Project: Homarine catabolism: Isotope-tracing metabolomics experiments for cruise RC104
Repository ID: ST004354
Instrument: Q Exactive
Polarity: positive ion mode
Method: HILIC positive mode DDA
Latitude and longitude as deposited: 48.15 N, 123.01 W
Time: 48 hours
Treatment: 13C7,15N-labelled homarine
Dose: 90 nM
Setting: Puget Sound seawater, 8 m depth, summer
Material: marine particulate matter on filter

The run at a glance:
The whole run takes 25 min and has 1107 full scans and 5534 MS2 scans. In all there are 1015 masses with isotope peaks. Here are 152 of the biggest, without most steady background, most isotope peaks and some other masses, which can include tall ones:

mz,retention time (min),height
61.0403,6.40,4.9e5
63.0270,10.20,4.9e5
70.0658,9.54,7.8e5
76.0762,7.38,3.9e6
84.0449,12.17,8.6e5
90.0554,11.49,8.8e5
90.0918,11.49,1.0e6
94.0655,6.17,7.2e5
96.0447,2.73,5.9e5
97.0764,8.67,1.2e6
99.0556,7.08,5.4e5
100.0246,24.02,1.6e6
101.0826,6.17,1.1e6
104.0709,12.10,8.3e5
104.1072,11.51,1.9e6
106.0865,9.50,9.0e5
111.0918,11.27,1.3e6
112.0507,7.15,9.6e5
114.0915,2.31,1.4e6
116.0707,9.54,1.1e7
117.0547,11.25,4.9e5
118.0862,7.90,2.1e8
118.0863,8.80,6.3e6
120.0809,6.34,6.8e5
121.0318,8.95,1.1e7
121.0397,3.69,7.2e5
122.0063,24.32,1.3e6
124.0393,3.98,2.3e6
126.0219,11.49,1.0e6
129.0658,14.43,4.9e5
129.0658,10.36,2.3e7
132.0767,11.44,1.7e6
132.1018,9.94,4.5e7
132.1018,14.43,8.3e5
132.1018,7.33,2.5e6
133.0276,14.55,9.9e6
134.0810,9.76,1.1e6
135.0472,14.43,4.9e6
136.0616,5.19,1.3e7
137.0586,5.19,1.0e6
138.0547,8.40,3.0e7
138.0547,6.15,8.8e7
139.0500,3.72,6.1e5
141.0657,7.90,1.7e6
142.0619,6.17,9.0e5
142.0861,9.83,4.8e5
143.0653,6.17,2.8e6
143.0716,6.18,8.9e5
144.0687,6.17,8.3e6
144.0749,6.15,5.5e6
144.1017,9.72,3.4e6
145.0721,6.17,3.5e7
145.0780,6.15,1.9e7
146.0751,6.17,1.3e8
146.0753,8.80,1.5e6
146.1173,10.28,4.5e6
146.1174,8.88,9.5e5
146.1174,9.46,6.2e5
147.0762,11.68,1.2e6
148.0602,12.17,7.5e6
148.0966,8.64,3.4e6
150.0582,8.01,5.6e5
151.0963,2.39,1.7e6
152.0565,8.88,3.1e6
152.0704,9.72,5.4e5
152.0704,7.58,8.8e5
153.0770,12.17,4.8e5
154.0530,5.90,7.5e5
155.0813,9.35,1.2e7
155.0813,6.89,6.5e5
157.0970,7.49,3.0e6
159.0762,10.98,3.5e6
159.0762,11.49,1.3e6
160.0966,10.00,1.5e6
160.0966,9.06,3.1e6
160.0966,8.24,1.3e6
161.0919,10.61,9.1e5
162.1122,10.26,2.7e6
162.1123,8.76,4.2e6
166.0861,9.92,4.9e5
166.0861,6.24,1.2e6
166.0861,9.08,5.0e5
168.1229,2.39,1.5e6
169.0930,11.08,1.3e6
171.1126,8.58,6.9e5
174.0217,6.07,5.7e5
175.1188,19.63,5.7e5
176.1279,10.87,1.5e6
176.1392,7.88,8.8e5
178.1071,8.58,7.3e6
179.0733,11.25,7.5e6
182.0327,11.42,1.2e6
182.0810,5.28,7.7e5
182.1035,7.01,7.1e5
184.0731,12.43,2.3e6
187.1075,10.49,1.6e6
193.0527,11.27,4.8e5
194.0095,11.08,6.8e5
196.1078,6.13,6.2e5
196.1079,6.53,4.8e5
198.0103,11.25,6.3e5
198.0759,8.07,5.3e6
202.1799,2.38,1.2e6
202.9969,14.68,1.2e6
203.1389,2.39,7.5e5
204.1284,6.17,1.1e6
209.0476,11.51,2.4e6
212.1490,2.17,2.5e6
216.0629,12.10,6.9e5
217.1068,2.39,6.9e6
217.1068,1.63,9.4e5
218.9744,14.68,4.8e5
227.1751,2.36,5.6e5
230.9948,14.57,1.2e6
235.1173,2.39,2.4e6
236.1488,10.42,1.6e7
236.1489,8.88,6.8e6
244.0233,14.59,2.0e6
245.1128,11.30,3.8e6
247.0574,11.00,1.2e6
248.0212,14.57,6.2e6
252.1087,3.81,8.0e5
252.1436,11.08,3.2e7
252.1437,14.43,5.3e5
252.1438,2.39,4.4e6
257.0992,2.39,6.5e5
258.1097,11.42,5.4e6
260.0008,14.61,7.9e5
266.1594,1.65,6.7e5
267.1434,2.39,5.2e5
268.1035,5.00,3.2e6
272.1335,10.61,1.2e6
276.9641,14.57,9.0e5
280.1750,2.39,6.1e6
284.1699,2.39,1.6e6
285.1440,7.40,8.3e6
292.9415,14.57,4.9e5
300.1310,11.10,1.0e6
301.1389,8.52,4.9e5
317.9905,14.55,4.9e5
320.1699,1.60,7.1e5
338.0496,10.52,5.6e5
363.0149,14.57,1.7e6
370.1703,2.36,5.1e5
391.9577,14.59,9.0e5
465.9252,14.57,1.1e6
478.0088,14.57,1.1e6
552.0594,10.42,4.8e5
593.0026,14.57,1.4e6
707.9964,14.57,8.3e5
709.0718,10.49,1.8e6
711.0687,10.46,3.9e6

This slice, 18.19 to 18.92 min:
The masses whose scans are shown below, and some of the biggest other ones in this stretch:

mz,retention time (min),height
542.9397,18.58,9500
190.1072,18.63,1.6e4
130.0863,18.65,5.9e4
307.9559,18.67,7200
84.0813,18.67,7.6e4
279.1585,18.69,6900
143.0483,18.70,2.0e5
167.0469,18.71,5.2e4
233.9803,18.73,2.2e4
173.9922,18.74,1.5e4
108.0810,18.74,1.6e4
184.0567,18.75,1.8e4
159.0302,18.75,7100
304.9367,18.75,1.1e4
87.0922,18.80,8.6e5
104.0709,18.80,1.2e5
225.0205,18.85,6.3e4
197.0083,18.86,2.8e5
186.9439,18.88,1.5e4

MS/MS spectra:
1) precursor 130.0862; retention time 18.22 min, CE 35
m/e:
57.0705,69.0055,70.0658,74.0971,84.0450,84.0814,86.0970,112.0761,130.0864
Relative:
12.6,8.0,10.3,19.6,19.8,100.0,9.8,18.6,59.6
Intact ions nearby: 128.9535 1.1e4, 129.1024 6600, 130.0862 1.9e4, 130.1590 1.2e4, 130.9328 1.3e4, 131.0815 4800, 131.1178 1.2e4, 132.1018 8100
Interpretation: C6H12NO2+; most likely C6H11NO2 as [M+H]+. No structure assigned. Estimated probability 0.96.
Annotated peaks: 130.0864 = precursor; 112.0761 = C6H10NO+ (H2O lost); 86.0970 = C5H12N+ (CO2 lost); 84.0814 = C5H10N+ (CH2O2 lost); 84.0450 = C4H6NO+ (C2H6O lost); 74.0971 = C4H12N+ (C2O2 lost); 70.0658 = C4H8N+ (C2H4O2 lost); 57.0705 = C4H9+ (C2H3NO2 lost)

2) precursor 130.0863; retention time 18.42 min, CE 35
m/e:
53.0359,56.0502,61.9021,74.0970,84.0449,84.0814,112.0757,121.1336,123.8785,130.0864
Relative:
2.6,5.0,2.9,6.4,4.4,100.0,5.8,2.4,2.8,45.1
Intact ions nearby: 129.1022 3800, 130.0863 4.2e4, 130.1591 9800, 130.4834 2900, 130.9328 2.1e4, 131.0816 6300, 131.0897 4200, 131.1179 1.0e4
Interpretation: Composition C6H12NO2+; not identified further. Estimated probability 1.00. Likely class: Carboxylic acids and derivatives.
Annotated peaks: 130.0864 = precursor; 112.0757 = C6H10NO+ (H2O lost); 84.0814 = C5H10N+ (CH2O2 lost); 84.0449 = C4H6NO+ (C2H6O lost); 74.0970 = C4H12N+ (C2O2 lost); 56.0502 = C3H6N+ (C3H6O2 lost)

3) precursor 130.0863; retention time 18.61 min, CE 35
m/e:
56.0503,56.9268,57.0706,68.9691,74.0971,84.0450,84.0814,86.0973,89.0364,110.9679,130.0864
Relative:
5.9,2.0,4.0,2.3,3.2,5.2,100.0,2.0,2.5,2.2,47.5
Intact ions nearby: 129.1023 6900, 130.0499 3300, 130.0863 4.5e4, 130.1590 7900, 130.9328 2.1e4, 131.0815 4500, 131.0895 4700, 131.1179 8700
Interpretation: Composition C6H12NO2+; not identified further. Estimated probability 1.00. Likely class: Carboxylic acids and derivatives.
Annotated peaks: 130.0864 = precursor; 84.0814 = C5H10N+ (CH2O2 lost); 84.0450 = C4H6NO+ (C2H6O lost); 57.0706 = C4H9+ (C2H3NO2 lost); 56.0503 = C3H6N+ (C3H6O2 lost)

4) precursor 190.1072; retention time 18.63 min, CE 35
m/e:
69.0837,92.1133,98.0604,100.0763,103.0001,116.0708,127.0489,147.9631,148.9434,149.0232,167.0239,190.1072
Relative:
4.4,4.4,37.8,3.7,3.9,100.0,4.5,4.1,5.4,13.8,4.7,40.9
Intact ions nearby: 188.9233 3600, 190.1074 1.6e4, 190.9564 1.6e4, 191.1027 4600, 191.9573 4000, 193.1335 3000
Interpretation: Best ion formula, uncertain: C8H16NO4+. This spectrum alone may not be enough to confirm it. Estimated probability 0.84.
Annotated peaks: 190.1072 = precursor; 116.0708 = C5H10NO2+ (C3H6O2 lost); 98.0604 = C5H8NO+ (C3H8O3 lost)

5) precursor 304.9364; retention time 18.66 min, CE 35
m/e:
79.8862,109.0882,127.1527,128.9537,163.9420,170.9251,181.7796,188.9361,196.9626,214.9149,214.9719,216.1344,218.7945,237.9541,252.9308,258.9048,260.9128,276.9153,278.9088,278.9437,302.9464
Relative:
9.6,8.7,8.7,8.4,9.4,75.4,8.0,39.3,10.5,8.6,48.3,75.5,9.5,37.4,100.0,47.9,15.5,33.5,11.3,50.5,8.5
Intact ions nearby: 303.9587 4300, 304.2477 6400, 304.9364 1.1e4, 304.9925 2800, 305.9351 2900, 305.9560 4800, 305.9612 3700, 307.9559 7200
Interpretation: Reads as inorganic or metal-containing ion. Estimated probability 0.80.

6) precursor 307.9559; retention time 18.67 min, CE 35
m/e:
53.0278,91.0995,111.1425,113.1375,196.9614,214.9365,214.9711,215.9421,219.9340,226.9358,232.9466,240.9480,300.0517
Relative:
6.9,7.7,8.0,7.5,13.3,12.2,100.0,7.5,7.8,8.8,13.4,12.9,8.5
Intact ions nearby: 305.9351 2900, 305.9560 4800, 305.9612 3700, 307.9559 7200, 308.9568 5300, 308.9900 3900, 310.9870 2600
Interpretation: Reads as inorganic or metal-containing ion. Estimated probability 0.80.

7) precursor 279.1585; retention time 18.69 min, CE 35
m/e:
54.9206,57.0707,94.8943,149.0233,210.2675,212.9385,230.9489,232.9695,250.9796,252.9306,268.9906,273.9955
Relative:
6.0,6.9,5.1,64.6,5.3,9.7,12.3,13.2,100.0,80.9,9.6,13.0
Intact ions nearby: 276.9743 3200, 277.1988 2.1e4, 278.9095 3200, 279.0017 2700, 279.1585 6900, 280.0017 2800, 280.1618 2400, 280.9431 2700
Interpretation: Composition C16H23O4+; not identified further. Much of the strong signal is not assigned to this ion.

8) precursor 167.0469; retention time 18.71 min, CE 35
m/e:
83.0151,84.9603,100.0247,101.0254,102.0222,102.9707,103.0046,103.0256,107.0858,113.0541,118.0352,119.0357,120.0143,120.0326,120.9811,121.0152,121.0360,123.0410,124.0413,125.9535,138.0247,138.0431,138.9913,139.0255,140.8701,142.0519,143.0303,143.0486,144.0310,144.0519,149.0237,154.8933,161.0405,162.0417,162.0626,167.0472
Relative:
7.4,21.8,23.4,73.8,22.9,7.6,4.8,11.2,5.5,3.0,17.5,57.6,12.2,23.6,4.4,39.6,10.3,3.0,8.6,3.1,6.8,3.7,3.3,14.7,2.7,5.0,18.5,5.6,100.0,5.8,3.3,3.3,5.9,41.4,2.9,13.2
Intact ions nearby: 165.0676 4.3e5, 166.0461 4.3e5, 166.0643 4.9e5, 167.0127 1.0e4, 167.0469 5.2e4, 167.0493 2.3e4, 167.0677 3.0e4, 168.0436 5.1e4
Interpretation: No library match. No confident formula. The spectrum may be mixed.

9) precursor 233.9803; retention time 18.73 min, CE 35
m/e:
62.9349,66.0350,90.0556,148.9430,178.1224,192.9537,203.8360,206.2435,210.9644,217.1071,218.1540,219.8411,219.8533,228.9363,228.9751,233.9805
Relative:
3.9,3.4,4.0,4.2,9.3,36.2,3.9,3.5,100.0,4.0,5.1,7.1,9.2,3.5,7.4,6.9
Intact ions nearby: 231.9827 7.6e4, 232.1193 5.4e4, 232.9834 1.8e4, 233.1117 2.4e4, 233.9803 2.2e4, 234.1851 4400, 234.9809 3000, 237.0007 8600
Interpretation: Reads as inorganic or metal-containing ion. Estimated probability 0.80.

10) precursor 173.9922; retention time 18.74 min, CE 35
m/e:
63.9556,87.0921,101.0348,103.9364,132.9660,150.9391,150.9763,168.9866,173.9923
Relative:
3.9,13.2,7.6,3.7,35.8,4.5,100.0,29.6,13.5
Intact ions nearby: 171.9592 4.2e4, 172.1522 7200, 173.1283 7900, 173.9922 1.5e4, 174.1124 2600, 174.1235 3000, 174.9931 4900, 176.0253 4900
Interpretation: Reads as inorganic or metal-containing ion. Estimated probability 0.80.

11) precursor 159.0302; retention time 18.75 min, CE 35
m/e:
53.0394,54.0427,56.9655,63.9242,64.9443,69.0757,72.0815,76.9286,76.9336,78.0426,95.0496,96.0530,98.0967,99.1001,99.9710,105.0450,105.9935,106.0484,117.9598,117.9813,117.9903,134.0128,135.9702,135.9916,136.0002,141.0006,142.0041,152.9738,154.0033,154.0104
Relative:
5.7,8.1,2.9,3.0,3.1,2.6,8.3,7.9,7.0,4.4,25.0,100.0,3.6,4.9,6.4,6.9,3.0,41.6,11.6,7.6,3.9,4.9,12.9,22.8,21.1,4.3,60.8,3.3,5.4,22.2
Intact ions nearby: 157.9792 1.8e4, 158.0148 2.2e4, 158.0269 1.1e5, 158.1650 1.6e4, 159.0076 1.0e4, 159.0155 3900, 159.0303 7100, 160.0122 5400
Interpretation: Composition C6H8NO2S+; not identified further. The selected precursor is its M+1 isotope peak. The spectrum may be mixed.

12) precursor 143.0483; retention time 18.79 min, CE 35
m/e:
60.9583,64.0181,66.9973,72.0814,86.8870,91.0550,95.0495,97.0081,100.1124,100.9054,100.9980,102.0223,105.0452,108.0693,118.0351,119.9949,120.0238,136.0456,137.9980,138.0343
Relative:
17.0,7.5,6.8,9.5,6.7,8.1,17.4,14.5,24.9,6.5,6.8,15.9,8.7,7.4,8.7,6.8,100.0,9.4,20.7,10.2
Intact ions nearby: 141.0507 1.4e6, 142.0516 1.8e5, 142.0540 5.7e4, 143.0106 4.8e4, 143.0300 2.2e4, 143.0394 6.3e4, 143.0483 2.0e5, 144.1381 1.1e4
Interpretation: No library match. No confident formula. By mass alone: 95.0495 C6H7O+.

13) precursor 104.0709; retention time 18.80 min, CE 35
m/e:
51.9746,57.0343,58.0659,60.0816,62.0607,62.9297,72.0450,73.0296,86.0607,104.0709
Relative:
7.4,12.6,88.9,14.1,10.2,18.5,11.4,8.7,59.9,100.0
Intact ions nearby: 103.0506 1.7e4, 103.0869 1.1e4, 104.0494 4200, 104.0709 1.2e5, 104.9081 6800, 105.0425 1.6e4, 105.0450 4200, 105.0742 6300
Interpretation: [M+H]+ of C4H9NO2; best candidate, uncertain: 3-aminoisobutanoic acid, CC(CN)C(=O)O. Estimated probability 0.69. Likely class: Carboxylic acids and derivatives.
Annotated peaks: 104.0709 = precursor; 86.0607 = C4H8NO+ (H2O lost); 72.0450 = C3H6NO+ (CH4O lost); 62.0607 = C2H8NO+ (C2H2O lost); 60.0816 = C3H10N+ (CO2 lost); 58.0659 = C3H8N+ (CH2O2 lost); 57.0343 = C3H5O+ (CH5NO lost)
Chance of each structure for C4H9NO2 [M+H]+: 3-aminoisobutanoic acid, CC(CN)C(=O)O, p=0.69; other, p=0.31

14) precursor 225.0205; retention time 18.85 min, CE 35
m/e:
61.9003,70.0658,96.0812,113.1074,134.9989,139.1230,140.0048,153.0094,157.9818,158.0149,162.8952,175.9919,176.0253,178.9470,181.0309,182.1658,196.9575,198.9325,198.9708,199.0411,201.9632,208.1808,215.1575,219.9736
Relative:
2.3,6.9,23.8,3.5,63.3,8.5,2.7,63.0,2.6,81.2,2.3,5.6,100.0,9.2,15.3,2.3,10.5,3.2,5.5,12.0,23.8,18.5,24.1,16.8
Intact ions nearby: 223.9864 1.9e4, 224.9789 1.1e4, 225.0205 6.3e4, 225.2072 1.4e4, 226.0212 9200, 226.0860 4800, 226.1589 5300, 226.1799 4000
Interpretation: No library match. No confident formula. Precursor loses CO2 to 181.0309.

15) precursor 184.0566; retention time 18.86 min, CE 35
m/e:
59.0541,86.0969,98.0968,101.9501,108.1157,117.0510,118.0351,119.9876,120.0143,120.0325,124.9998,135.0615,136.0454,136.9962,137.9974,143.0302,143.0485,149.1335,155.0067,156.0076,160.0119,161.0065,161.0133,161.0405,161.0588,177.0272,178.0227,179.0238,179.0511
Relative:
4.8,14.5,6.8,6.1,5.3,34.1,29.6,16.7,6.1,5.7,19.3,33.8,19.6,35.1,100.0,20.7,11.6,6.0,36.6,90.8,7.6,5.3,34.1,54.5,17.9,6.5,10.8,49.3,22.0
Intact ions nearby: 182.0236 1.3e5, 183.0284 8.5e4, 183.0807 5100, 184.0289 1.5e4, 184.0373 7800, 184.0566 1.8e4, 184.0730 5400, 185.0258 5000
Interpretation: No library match. No confident formula. The spectrum may be mixed.

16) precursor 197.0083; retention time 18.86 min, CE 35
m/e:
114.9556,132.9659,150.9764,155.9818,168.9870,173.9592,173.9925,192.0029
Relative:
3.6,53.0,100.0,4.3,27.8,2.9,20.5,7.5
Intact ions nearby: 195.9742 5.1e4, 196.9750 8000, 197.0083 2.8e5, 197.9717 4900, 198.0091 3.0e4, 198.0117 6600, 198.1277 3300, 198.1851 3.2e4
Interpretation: Reads as inorganic or metal-containing ion. Estimated probability 0.80.

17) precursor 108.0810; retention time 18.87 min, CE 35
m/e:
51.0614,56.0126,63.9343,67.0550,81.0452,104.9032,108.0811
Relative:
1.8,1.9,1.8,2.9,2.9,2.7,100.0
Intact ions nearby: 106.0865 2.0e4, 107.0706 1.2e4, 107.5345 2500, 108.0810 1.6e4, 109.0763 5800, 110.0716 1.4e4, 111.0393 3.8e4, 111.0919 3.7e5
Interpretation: Best ion formula, uncertain: C7H10N+. May be an in-source fragment.

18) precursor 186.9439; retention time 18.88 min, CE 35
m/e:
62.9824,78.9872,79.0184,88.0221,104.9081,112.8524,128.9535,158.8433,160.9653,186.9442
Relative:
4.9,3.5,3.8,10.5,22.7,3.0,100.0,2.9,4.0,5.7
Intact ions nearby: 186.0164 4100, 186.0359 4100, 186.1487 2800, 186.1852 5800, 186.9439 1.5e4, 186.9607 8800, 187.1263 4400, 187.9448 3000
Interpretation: Reads as inorganic or metal-containing ion. Estimated probability 0.80.

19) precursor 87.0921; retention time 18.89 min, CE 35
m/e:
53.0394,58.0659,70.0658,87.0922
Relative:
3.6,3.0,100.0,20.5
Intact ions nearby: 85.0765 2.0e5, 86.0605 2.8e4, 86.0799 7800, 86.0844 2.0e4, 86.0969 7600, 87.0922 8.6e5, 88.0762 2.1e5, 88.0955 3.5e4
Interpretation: C4H11N2+; most likely C4H10N2 as [M+H]+. No structure assigned. Estimated probability 0.87.
Annotated peaks: 87.0922 = precursor; 70.0658 = C4H8N+ (NH3 lost)

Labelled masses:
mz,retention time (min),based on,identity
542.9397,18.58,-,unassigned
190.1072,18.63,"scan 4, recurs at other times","tentatively C8H16NO4+ (perhaps background, or a peak's tail)"
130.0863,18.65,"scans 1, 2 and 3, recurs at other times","probably C6H11NO2 [M+H]+ (perhaps background, or a peak's tail)"
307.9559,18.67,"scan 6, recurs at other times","probably an inorganic or metal-containing ion (perhaps background, or a peak's tail)"
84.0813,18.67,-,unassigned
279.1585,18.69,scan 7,probably C16H23O4+ (the spectrum may be mixed)
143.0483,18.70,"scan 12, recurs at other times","unassigned (perhaps background, or a peak's tail)"
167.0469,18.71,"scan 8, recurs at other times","unassigned (perhaps background, or a peak's tail)"
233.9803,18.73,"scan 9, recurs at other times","probably an inorganic or metal-containing ion (perhaps background, or a peak's tail)"
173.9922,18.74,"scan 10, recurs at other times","probably an inorganic or metal-containing ion (perhaps background, or a peak's tail)"
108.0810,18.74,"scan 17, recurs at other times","tentatively C7H10N+ (perhaps background, or a peak's tail)"
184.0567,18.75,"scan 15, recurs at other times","unassigned (perhaps background, or a peak's tail)"
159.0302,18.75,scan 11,perhaps an isotope peak of C6H8NO2S+
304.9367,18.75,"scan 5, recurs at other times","probably an inorganic or metal-containing ion (perhaps background, or a peak's tail)"
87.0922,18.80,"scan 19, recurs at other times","probably C4H10N2 [M+H]+ (perhaps background, or a peak's tail)"
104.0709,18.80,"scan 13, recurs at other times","tentatively 3-aminoisobutanoic acid, C4H9NO2 [M+H]+ (perhaps background, or a peak's tail)"
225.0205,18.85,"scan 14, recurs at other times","unassigned (perhaps background, or a peak's tail)"
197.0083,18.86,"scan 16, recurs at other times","probably an inorganic or metal-containing ion (perhaps background, or a peak's tail)"
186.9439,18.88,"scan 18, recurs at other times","probably an inorganic or metal-containing ion (perhaps background, or a peak's tail)"